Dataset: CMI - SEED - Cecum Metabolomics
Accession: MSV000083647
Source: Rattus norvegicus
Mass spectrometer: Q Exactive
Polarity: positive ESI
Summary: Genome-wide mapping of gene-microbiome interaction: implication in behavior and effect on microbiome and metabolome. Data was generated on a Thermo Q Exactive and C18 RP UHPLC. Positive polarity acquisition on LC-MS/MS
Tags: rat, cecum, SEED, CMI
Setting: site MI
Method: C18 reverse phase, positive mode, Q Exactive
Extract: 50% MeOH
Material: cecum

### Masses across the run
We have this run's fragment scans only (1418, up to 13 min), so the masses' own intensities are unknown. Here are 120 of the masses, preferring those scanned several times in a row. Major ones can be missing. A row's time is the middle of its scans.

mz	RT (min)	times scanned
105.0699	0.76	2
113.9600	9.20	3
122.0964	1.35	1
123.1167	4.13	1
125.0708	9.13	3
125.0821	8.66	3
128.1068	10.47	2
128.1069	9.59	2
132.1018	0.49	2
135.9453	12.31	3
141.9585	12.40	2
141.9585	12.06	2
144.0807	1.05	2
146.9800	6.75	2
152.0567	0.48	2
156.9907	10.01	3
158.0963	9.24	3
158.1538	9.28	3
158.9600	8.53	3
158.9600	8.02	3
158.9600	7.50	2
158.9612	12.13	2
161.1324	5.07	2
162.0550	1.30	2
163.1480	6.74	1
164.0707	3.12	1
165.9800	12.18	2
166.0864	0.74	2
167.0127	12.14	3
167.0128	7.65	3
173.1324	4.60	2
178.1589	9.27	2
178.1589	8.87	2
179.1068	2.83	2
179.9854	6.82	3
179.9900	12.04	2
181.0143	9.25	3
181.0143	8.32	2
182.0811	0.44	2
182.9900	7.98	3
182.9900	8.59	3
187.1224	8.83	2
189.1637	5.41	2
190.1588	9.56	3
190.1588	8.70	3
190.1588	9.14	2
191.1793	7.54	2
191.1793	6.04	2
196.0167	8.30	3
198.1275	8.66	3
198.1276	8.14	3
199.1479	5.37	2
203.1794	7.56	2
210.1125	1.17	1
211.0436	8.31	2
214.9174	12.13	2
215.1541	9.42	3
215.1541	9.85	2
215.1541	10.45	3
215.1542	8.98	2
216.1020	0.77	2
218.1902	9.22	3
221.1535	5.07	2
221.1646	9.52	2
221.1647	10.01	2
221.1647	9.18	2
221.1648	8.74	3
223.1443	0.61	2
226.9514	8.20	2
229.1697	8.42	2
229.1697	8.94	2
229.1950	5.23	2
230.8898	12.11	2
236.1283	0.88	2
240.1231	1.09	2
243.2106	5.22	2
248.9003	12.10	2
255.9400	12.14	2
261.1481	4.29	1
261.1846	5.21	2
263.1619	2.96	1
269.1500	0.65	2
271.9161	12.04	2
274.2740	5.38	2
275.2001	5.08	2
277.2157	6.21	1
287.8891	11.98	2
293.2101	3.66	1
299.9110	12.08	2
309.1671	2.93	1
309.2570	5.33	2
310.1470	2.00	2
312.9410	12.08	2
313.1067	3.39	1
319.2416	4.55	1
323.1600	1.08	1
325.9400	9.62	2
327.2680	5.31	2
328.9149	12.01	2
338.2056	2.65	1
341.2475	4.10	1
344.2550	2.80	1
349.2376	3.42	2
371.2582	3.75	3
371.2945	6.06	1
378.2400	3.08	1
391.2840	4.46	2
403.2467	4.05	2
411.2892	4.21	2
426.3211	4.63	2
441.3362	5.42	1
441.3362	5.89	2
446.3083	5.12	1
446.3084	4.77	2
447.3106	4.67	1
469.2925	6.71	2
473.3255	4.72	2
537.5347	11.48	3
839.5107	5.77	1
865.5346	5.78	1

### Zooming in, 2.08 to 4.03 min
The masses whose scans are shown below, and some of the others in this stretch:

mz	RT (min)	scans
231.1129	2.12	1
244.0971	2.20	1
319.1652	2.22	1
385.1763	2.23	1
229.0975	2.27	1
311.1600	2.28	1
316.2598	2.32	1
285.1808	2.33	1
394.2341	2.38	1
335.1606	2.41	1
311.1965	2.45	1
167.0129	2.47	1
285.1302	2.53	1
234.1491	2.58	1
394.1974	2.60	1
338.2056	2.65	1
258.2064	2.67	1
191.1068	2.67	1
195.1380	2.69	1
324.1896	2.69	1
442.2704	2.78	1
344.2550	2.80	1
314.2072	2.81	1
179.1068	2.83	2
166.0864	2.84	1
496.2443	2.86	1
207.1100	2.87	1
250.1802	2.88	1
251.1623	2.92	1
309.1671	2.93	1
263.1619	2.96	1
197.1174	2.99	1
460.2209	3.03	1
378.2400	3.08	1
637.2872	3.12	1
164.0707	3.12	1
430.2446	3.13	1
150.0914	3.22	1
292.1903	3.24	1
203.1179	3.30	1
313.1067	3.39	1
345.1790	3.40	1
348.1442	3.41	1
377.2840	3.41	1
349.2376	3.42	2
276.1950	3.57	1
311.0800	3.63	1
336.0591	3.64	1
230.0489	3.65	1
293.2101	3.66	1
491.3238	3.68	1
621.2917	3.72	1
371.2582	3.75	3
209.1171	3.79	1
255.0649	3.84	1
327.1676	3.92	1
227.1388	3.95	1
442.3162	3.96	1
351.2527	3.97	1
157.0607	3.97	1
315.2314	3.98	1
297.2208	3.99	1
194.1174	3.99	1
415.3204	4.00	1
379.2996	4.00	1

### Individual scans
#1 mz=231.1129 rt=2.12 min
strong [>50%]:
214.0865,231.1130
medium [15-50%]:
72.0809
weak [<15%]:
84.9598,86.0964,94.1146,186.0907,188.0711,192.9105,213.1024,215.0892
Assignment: Likely formula C13H14N2O2 ([M+H]+, ion C13H15N2O2+).
Peak formulas, by exact mass: 231.1130 = C13H15N2O2+ (precursor) | 214.0865 = C13H12NO2+ (loss of NH3) | 213.1024 = C13H13N2O+ (loss of H2O) | 188.0711 = C11H10NO2+ (loss of C2H5N) | 186.0907 = C12H12NO+ (loss of CH3NO) | 72.0809 = C4H10N+

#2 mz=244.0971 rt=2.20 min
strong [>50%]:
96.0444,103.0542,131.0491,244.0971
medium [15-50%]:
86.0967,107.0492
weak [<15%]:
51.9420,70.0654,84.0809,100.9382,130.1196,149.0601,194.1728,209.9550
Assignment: The ion is C14H14NO3+.
Peak formulas, by exact mass: 244.0971 = C14H14NO3+ (precursor) | 149.0601 = C9H9O2+ (loss of C5H5NO) | 131.0491 = C9H7O+ | 107.0492 = C7H7O+ | 103.0542 = C8H7+ | 96.0444 = C5H6NO+ | 70.0654 = C4H8N+

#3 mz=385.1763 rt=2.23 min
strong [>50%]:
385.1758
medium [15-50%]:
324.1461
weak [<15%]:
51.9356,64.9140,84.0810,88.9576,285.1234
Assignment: Best ion formula, uncertain: C21H25N2O5+. A better scan would help confirm this.
Peak formulas, by exact mass: 385.1758 = C21H25N2O5+ (precursor) | 324.1461 = C19H20N2O3+• | 285.1234 = C16H17N2O3+ | 84.0810 = C5H10N+

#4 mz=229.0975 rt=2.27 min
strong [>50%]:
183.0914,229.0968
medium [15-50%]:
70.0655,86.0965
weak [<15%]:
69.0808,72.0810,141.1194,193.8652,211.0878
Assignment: Best ion formula, uncertain: C13H13N2O2+.
Structure candidates for C13H12N2O2 [M+H]+, most likely first: 0.32 CC1=NC(C(=O)O)Cc2c1[nH]c1ccccc21 | 0.68 something else
Peak formulas, by exact mass: 229.0968 = C13H13N2O2+ (precursor) | 183.0914 = C12H11N2+ (loss of CH2O2) | 70.0655 = C4H8N+

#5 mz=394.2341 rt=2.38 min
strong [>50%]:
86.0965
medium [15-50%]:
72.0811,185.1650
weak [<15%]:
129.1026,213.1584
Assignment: Likely formula C20H31N3O5 ([M+H]+, ion C20H32N3O5+).
Peak formulas, by exact mass: 185.1650 = C10H21N2O+ | 129.1026 = C6H13N2O+ | 86.0965 = C5H12N+ | 72.0811 = C4H10N+

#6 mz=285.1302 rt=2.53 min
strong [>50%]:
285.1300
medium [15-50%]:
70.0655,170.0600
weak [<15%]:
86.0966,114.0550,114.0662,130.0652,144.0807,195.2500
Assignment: Low-mass fragments fit 144.0807 C10H10N+, 114.0662 C4H8N3O+, 70.0655 C4H8N+. Often a marker: 70.0655 (proline immonium); isomers are possible. No formula scored well. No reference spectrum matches.

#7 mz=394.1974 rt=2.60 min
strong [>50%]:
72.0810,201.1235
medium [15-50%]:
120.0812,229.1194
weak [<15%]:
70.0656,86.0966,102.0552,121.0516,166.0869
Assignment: [M+H]+ of C19H27N3O6; a weak lead is Val-Glu-Phe, CC(C)C(N)C(=O)NC(CCC(=O)O)C(=O)NC(Cc1ccccc1)C(=O)O or something close to it. Class: Carboxylic acids and derivatives.
Peak formulas, by exact mass: 201.1235 = C9H17N2O3+ | 166.0869 = C9H12NO2+ | 120.0812 = C8H10N+ | 102.0552 = C4H8NO2+ | 86.0966 = C5H12N+ | 72.0810 = C4H10N+ | 70.0656 = C4H8N+

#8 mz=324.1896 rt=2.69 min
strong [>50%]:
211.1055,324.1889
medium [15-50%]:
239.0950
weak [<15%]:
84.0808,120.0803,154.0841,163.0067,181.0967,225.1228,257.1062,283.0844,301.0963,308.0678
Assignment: Best ion formula, uncertain: C14H27N3NaO4+. A better scan would help confirm this.
Peak formulas, by exact mass: 324.1889 = C14H27N3NaO4+ (precursor) | 225.1228 = C11H17N2O3+ | 211.1055 = C8H16N2NaO3+ | 181.0967 = C9H13N2O2+ | 154.0841 = C6H13NNaO2+ | 120.0803 = C8H10N+ | 84.0808 = C5H10N+

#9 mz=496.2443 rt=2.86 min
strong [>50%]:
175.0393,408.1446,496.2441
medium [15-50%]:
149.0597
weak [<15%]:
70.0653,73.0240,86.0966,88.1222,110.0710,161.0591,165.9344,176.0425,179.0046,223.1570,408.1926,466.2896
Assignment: Likely formula C27H33N3O6 ([M+H]+, ion C27H34N3O6+). A better scan would help confirm this.
Structure candidates for C27H33N3O6 [M+H]+, most likely first: 0.07 COc1c2ccc(c1OC)Oc1cc(ccc1O)C=CC(=O)NCCCNCCCCNC(=O)C=C2 | 0.05 COc1ccc2cc1Oc1cc(cc(OC)c1O)C=CC(=O)NCCCCNCCCNC(=O)C=C2 | 0.03 COc1cc2ccc1Oc1cc(cc(OC)c1O)C=CC(=O)NCCCCNCCCNC(=O)C=C2 (in silico) | 0.03 COc1cc2ccc1Oc1cc(cc(OC)c1O)C=CC(=O)NCCCNCCCCNC(=O)C=C2 (in silico) | 0.82 something else
Peak formulas, by exact mass: 496.2441 = C27H34N3O6+ (precursor) | 408.1926 = C23H26N3O4+ (loss of C4H8O2) | 408.1446 = C23H22NO6+ (loss of C4H12N2) | 223.1570 = C13H21NO2+• | 175.0393 = C10H7O3+ | 161.0591 = C10H9O2+ | 149.0597 = C9H9O2+ | 110.0710 = C5H8N3+ | 86.0966 = C5H12N+ | 70.0653 = C4H8N+

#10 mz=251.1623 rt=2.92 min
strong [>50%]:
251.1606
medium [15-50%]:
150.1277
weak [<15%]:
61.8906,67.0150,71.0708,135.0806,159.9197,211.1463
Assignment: No formula scored well. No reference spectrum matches.

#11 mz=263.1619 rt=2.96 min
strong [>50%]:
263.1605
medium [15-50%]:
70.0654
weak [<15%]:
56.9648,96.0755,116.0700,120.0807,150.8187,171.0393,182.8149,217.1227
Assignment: Low-mass fragments fit 70.0654 C4H8N+. Often a marker: 70.0654 (proline immonium); isomers are possible. No formula scored well. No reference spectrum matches.

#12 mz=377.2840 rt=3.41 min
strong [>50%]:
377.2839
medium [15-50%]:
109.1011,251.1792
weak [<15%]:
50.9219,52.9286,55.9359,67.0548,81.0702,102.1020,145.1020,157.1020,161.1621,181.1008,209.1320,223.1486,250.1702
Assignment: Best ion formula, uncertain: C27H37O+.
Peak formulas, by exact mass: 377.2839 = C27H37O+ (precursor) | 251.1792 = C19H23+ | 223.1486 = C17H19+ | 209.1320 = C16H17+ | 181.1008 = C14H13+ | 157.1020 = C12H13+ | 145.1020 = C11H13+ | 109.1011 = C8H13+ | 81.0702 = C6H9+ | 67.0548 = C5H7+

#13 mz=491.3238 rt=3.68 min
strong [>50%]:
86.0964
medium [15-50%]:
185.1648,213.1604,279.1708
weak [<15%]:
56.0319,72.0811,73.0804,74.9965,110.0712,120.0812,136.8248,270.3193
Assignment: [M+H]+ of C26H42N4O5; a weak lead is CC(C)CC(N)C(=O)NC(CC(C)C)C(=O)NC(C(=O)NC(Cc1ccccc1)C(=O)O)C(C)C or something close to it.
Peak formulas, by exact mass: 279.1708 = C15H23N2O3+ | 213.1604 = C11H21N2O2+ | 185.1648 = C10H21N2O+ | 120.0812 = C8H10N+ | 110.0712 = C5H8N3+ | 86.0964 = C5H12N+ | 72.0811 = C4H10N+

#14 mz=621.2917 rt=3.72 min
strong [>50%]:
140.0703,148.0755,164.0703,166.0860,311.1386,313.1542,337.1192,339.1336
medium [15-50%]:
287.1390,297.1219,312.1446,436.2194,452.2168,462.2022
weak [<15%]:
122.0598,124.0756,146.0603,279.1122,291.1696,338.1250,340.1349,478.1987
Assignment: Likely formula C33H40N4O8 ([M+H]+, ion C33H41N4O8+). Class: Tetrapyrroles and derivatives.
Peak formulas, by exact mass: 462.2022 = C26H28N3O5+ | 452.2168 = C25H30N3O5+ | 436.2194 = C22H32N2O7+• | 339.1336 = C19H19N2O4+ | 337.1192 = C19H17N2O4+ | 313.1542 = C18H21N2O3+ | 311.1386 = C18H19N2O3+ | 291.1696 = C16H23N2O3+ | 287.1390 = C16H19N2O3+ | 279.1122 = C17H15N2O2+ | 166.0860 = C9H12NO2+ | 164.0703 = C9H10NO2+ | 148.0755 = C9H10NO+ | 146.0603 = C9H8NO+ | 140.0703 = C7H10NO2+ | 124.0756 = C7H10NO+ | 122.0598 = C7H8NO+

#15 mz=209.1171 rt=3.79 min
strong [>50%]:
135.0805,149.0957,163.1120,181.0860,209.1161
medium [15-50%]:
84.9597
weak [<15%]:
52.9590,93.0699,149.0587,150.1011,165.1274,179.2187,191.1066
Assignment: The ion is C12H17O3+.
Peak formulas, by exact mass: 209.1161 = C12H17O3+ (precursor) | 191.1066 = C12H15O2+ (loss of H2O) | 181.0860 = C10H13O3+ (loss of C2H4) | 165.1274 = C11H17O+ (loss of CO2) | 163.1120 = C11H15O+ (loss of CH2O2) | 149.0957 = C10H13O+ (loss of C2H4O2) | 135.0805 = C9H11O+ (loss of C3H6O2) | 93.0699 = C7H9+

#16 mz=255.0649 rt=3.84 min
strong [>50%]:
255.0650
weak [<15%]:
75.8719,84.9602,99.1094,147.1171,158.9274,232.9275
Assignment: The ion is C15H11O4+. A better scan would help confirm this.

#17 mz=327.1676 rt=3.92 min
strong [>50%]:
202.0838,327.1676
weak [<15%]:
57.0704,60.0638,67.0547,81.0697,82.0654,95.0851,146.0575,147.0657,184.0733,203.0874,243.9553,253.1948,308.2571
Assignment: Best ion formula, uncertain: C17H24N2NaO3+.
Peak formulas, by exact mass: 327.1676 = C17H24N2NaO3+ (precursor) | 202.0838 = C10H13NNaO2+ | 146.0575 = C7H9NNaO+

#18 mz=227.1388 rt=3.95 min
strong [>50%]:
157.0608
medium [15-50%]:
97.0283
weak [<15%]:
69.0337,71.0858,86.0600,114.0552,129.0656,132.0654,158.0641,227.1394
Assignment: [M+H]+ of C11H18N2O3, probably pentobarbital, CCCC(C)C1(CC)C(=O)NC(=O)NC1=O. Class: Azolidines.
Structure candidates for C11H18N2O3 [M+H]+, most likely first: 0.74 pentobarbital, CCCC(C)C1(CC)C(=O)NC(=O)NC1=O | 0.26 something else
Peak formulas, by exact mass: 227.1394 = C11H19N2O3+ (precursor) | 157.0608 = C6H9N2O3+ from *C1(CC)C(=O)NC(=O)NC1=O | 129.0656 = C5H9N2O2+ (loss of C6H10O) | 114.0552 = C5H8NO2+ | 97.0283 = C5H5O2+ | 86.0600 = C4H8NO+ | 69.0337 = C4H5O+

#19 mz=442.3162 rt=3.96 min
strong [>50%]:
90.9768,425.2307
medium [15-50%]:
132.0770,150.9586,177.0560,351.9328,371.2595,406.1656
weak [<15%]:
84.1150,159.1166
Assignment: Best ion formula, uncertain: C24H44NO6+. Much of the strong signal is not assigned to this ion.

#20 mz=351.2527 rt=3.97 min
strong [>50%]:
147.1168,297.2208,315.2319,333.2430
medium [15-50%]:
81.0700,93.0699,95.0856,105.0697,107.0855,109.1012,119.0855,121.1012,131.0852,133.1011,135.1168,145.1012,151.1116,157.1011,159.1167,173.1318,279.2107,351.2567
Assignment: Level 3: related to the [M+H-H2O]+ ion of aphidicolin, CC1(CO)C(O)CCC2(C)C1CCC1CC3CC12CCC3(O)CO, with +CH2O (+30.0106 Da). Ion formula C21H35O4+. The formula is firmer than the structure.
Peak formulas, by exact mass: 351.2567 = C21H35O4+ (precursor) | 333.2430 = C21H33O3+ (loss of H2O) | 315.2319 = C21H31O2+ (loss of 2 H2O) | 297.2208 = C21H29O+ (loss of 3 H2O) | 173.1318 = C13H17+ | 159.1167 = C12H15+ | 157.1011 = C12H13+ | 151.1116 = C10H15O+ | 147.1168 = C11H15+ | 145.1012 = C11H13+ | 135.1168 = C10H15+ | 133.1011 = C10H13+ | 131.0852 = C10H11+ | 121.1012 = C9H13+ | 119.0855 = C9H11+ | 109.1012 = C8H13+ | 107.0855 = C8H11+ | 105.0697 = C8H9+ | 95.0856 = C7H11+ | 93.0699 = C7H9+ | 81.0700 = C6H9+

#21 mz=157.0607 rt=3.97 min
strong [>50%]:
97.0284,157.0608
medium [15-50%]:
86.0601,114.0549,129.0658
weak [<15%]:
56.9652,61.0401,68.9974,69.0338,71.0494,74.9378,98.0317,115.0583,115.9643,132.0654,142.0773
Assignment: The ion is C6H9N2O3+. Class: Diazines. Possibly formed in the source.
Peak formulas, by exact mass: 157.0608 = C6H9N2O3+ (precursor) | 129.0658 = C5H9N2O2+ (loss of CO) | 114.0549 = C5H8NO2+ (loss of HNCO) | 97.0284 = C5H5O2+ (loss of CH4N2O) | 86.0601 = C4H8NO+ (loss of C2HNO2) | 69.0338 = C4H5O+ (loss of C2H4N2O2) | 68.9974 = C3HO2+ (loss of C3H8N2O)

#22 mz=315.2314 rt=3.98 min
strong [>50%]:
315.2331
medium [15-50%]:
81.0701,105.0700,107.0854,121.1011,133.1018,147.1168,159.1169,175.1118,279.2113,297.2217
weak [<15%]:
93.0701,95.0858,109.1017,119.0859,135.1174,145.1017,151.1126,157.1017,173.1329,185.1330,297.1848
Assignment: The ion is C21H31O2+. Class: Steroids and steroid derivatives.
Peak formulas, by exact mass: 315.2331 = C21H31O2+ (precursor) | 297.2217 = C21H29O+ (loss of H2O) | 279.2113 = C21H27+ (loss of 2 H2O) | 185.1330 = C14H17+ | 175.1118 = C12H15O+ | 173.1329 = C13H17+ | 159.1169 = C12H15+ | 157.1017 = C12H13+ | 151.1126 = C10H15O+ | 147.1168 = C11H15+ | 145.1017 = C11H13+ | 135.1174 = C10H15+ | 133.1018 = C10H13+ | 121.1011 = C9H13+ | 119.0859 = C9H11+ | 109.1017 = C8H13+ | 107.0854 = C8H11+ | 105.0700 = C8H9+ | 95.0858 = C7H11+ | 93.0701 = C7H9+ | 81.0701 = C6H9+

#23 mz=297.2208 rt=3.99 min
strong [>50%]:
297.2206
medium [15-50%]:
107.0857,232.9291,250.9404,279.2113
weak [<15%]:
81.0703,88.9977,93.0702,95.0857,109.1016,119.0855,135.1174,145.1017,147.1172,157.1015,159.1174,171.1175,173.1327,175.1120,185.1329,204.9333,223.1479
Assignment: The ion is C21H29O+.
Structure candidates, most likely first: 0.26 Alfaxalone, CC(=O)C1CCC2C3CCC4CC(O)CCC4(C)C3C(=O)CC12C as [M+H-2H2O]+ | 0.18 CC(O)C1CCC2C3=CC=C4CC(O)CC(O)C4(C)C3CCC21C as [M+H-2H2O]+ | 0.09 CC(O)C1=CCC2C3CC=C4C(O)C(O)CCC4(C)C3CCC12C as [M+H-2H2O]+ | 0.08 16-Dehydropregnenolone, CC(=O)C1=CCC2C3CC=C4CC(O)CCC4(C)C3CCC12C as [M+H-H2O]+ | 0.06 CC(=O)C1CCC2C3=CC=C4C=CCCC4(C)C3CCC12C as [M+H]+ | 0.33 something else
Peak formulas, by exact mass: 297.2206 = C21H29O+ (precursor) | 279.2113 = C21H27+ (loss of H2O) | 223.1479 = C17H19+ (loss of C4H10O) | 185.1329 = C14H17+ | 175.1120 = C12H15O+ | 173.1327 = C13H17+ | 171.1175 = C13H15+ | 159.1174 = C12H15+ | 157.1015 = C12H13+ | 147.1172 = C11H15+ | 145.1017 = C11H13+ | 135.1174 = C10H15+ | 119.0855 = C9H11+ | 109.1016 = C8H13+ | 107.0857 = C8H11+ | 95.0857 = C7H11+ | 93.0702 = C7H9+ | 81.0703 = C6H9+

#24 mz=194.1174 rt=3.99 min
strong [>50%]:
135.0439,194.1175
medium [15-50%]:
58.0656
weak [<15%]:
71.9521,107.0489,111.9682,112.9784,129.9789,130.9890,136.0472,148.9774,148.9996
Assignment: Likely formula C11H16NO2 ([M]+, ion C11H16NO2+).
Structure candidates for C11H16NO2 [M]+, most likely first: 0.48 (4-carboxyphenyl)methyl-trimethylazanium, C[N+](C)(C)Cc1ccc(C(=O)O)cc1 | 0.03 (3-carboxyphenyl)methyl-trimethylazanium, C[N+](C)(C)Cc1cccc(C(=O)O)c1 | 0.49 something else
Peak formulas, by exact mass: 194.1175 = C11H16NO2+ (precursor) | 135.0439 = C8H7O2+ (loss of C3H9N) | 107.0489 = C7H7O+ (loss of C4H9NO) | 58.0656 = C3H8N+

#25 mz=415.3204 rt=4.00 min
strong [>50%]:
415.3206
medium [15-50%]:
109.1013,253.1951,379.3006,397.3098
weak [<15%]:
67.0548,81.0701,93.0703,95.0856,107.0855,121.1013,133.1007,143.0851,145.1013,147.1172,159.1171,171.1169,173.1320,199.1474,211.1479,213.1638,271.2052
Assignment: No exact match. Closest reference: 7-Oxocholesterol, CC(C)CCCC(C)C1CCC2C3C(=O)C=C4CC(O)CCC4(C)C3CCC12C ([M+H]+ 401.3414), shifted by +13.9793 (+O -H2). Ion C27H43O3+, neutral C27H42O3. The formula is firmer than the structure.
Peak formulas, by exact mass: 415.3206 = C27H43O3+ (precursor) | 397.3098 = C27H41O2+ (loss of H2O) | 379.3006 = C27H39O+ (loss of 2 H2O) | 271.2052 = C19H27O+ | 253.1951 = C19H25+ | 213.1638 = C16H21+ | 211.1479 = C16H19+ | 199.1474 = C15H19+ | 173.1320 = C13H17+ | 171.1169 = C13H15+ | 159.1171 = C12H15+ | 147.1172 = C11H15+ | 145.1013 = C11H13+ | 133.1007 = C10H13+ | 121.1013 = C9H13+ | 109.1013 = C8H13+ | 107.0855 = C8H11+ | 95.0856 = C7H11+ | 93.0703 = C7H9+ | 81.0701 = C6H9+ | 67.0548 = C5H7+

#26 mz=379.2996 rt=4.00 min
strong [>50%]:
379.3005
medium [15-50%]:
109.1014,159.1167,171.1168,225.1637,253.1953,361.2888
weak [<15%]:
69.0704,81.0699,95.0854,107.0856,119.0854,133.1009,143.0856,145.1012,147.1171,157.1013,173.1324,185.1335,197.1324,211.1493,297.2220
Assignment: Elutes with scan 25, and together they fit one molecule, C27H42O3, as [M+H]+ there and [M+H-2H2O]+ here. That would make the ion C27H39O+.
Peak formulas, by exact mass: 379.3005 = C27H39O+ (precursor) | 361.2888 = C27H37+ (loss of H2O) | 297.2220 = C21H29O+ (loss of C6H10) | 253.1953 = C19H25+ | 225.1637 = C17H21+ | 197.1324 = C15H17+ | 173.1324 = C13H17+ | 171.1168 = C13H15+ | 159.1167 = C12H15+ | 157.1013 = C12H13+ | 147.1171 = C11H15+ | 145.1012 = C11H13+ | 143.0856 = C11H11+ | 133.1009 = C10H13+ | 119.0854 = C9H11+ | 109.1014 = C8H13+ | 107.0856 = C8H11+ | 95.0854 = C7H11+ | 81.0699 = C6H9+ | 69.0704 = C5H9+

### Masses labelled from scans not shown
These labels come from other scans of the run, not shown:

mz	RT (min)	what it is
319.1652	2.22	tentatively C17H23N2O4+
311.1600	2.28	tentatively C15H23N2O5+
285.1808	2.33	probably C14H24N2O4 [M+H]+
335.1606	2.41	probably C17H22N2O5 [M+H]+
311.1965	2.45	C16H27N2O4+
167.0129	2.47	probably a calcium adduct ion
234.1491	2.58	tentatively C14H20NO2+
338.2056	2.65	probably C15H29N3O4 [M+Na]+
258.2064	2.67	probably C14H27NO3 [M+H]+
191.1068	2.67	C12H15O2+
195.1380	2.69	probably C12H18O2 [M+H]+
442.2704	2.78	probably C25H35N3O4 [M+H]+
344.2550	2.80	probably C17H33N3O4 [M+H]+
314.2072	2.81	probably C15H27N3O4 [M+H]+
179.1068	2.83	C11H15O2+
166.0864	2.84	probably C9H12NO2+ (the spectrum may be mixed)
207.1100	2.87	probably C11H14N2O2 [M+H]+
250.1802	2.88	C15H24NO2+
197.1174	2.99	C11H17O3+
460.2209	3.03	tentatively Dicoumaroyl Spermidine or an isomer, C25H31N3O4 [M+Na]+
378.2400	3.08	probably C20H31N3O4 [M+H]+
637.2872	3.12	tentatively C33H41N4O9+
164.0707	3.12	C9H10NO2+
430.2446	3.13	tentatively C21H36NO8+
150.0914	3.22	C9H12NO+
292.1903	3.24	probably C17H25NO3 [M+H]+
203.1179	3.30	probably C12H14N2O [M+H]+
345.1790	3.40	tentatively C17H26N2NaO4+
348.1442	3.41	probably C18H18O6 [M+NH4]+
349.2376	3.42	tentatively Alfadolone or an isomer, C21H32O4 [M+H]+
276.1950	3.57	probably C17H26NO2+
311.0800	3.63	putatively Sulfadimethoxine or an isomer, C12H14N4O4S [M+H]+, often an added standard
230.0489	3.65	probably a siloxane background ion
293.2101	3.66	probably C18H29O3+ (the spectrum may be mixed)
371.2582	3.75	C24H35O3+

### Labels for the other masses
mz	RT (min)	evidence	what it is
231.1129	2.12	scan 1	probably C13H14N2O2 [M+H]+
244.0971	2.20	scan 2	C14H14NO3+
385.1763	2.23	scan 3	tentatively C21H25N2O5+
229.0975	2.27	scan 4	tentatively C13H13N2O2+
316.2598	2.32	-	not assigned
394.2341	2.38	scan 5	probably C20H31N3O5 [M+H]+
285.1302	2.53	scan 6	not assigned
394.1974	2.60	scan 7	tentatively Val-Glu-Phe or an isomer, C19H27N3O6 [M+H]+
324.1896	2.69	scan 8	tentatively C14H27N3NaO4+
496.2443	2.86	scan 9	probably C27H33N3O6 [M+H]+
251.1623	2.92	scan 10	not assigned
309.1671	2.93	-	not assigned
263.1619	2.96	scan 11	not assigned
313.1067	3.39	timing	probably [M+H-H2O]+ of the molecule that gives 348.1442 (C18H18O6)
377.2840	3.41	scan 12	tentatively C27H37O+
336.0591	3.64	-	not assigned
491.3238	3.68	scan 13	tentatively CC(C)CC(N)C(=O)NC(CC(C)C)C(=O)NC(C(=O)NC(Cc1ccccc1)C(=O)O)C(C)C or an isomer, C26H42N4O5 [M+H]+
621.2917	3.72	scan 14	probably C33H40N4O8 [M+H]+
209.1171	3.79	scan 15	C12H17O3+
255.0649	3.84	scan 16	probably C15H11O4+
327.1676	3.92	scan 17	tentatively C17H24N2NaO3+
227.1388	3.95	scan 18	likely pentobarbital, C11H18N2O3 [M+H]+
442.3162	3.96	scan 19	tentatively C24H44NO6+ (the spectrum may be mixed)
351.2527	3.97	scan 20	C21H35O4+
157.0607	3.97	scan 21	C6H9N2O3+
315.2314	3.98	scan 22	C21H31O2+
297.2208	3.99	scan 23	C21H29O+
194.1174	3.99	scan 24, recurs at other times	probably C11H16NO2 [M]+ (perhaps background, or a peak's tail)
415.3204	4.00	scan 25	probably C27H42O3 [M+H]+
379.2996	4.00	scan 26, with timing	probably [M+H-2H2O]+ of the molecule that gives 415.3204 (C27H42O3)

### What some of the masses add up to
- At 3.41 min, 2 masses probably come from one molecule, C18H18O6: 348.1442 [M+NH4]+ and 313.1067 [M+H-H2O]+.
- At 4.00 min, 2 masses probably come from one molecule, C27H42O3: 415.3204 [M+H]+ and 379.2996 [M+H-2H2O]+.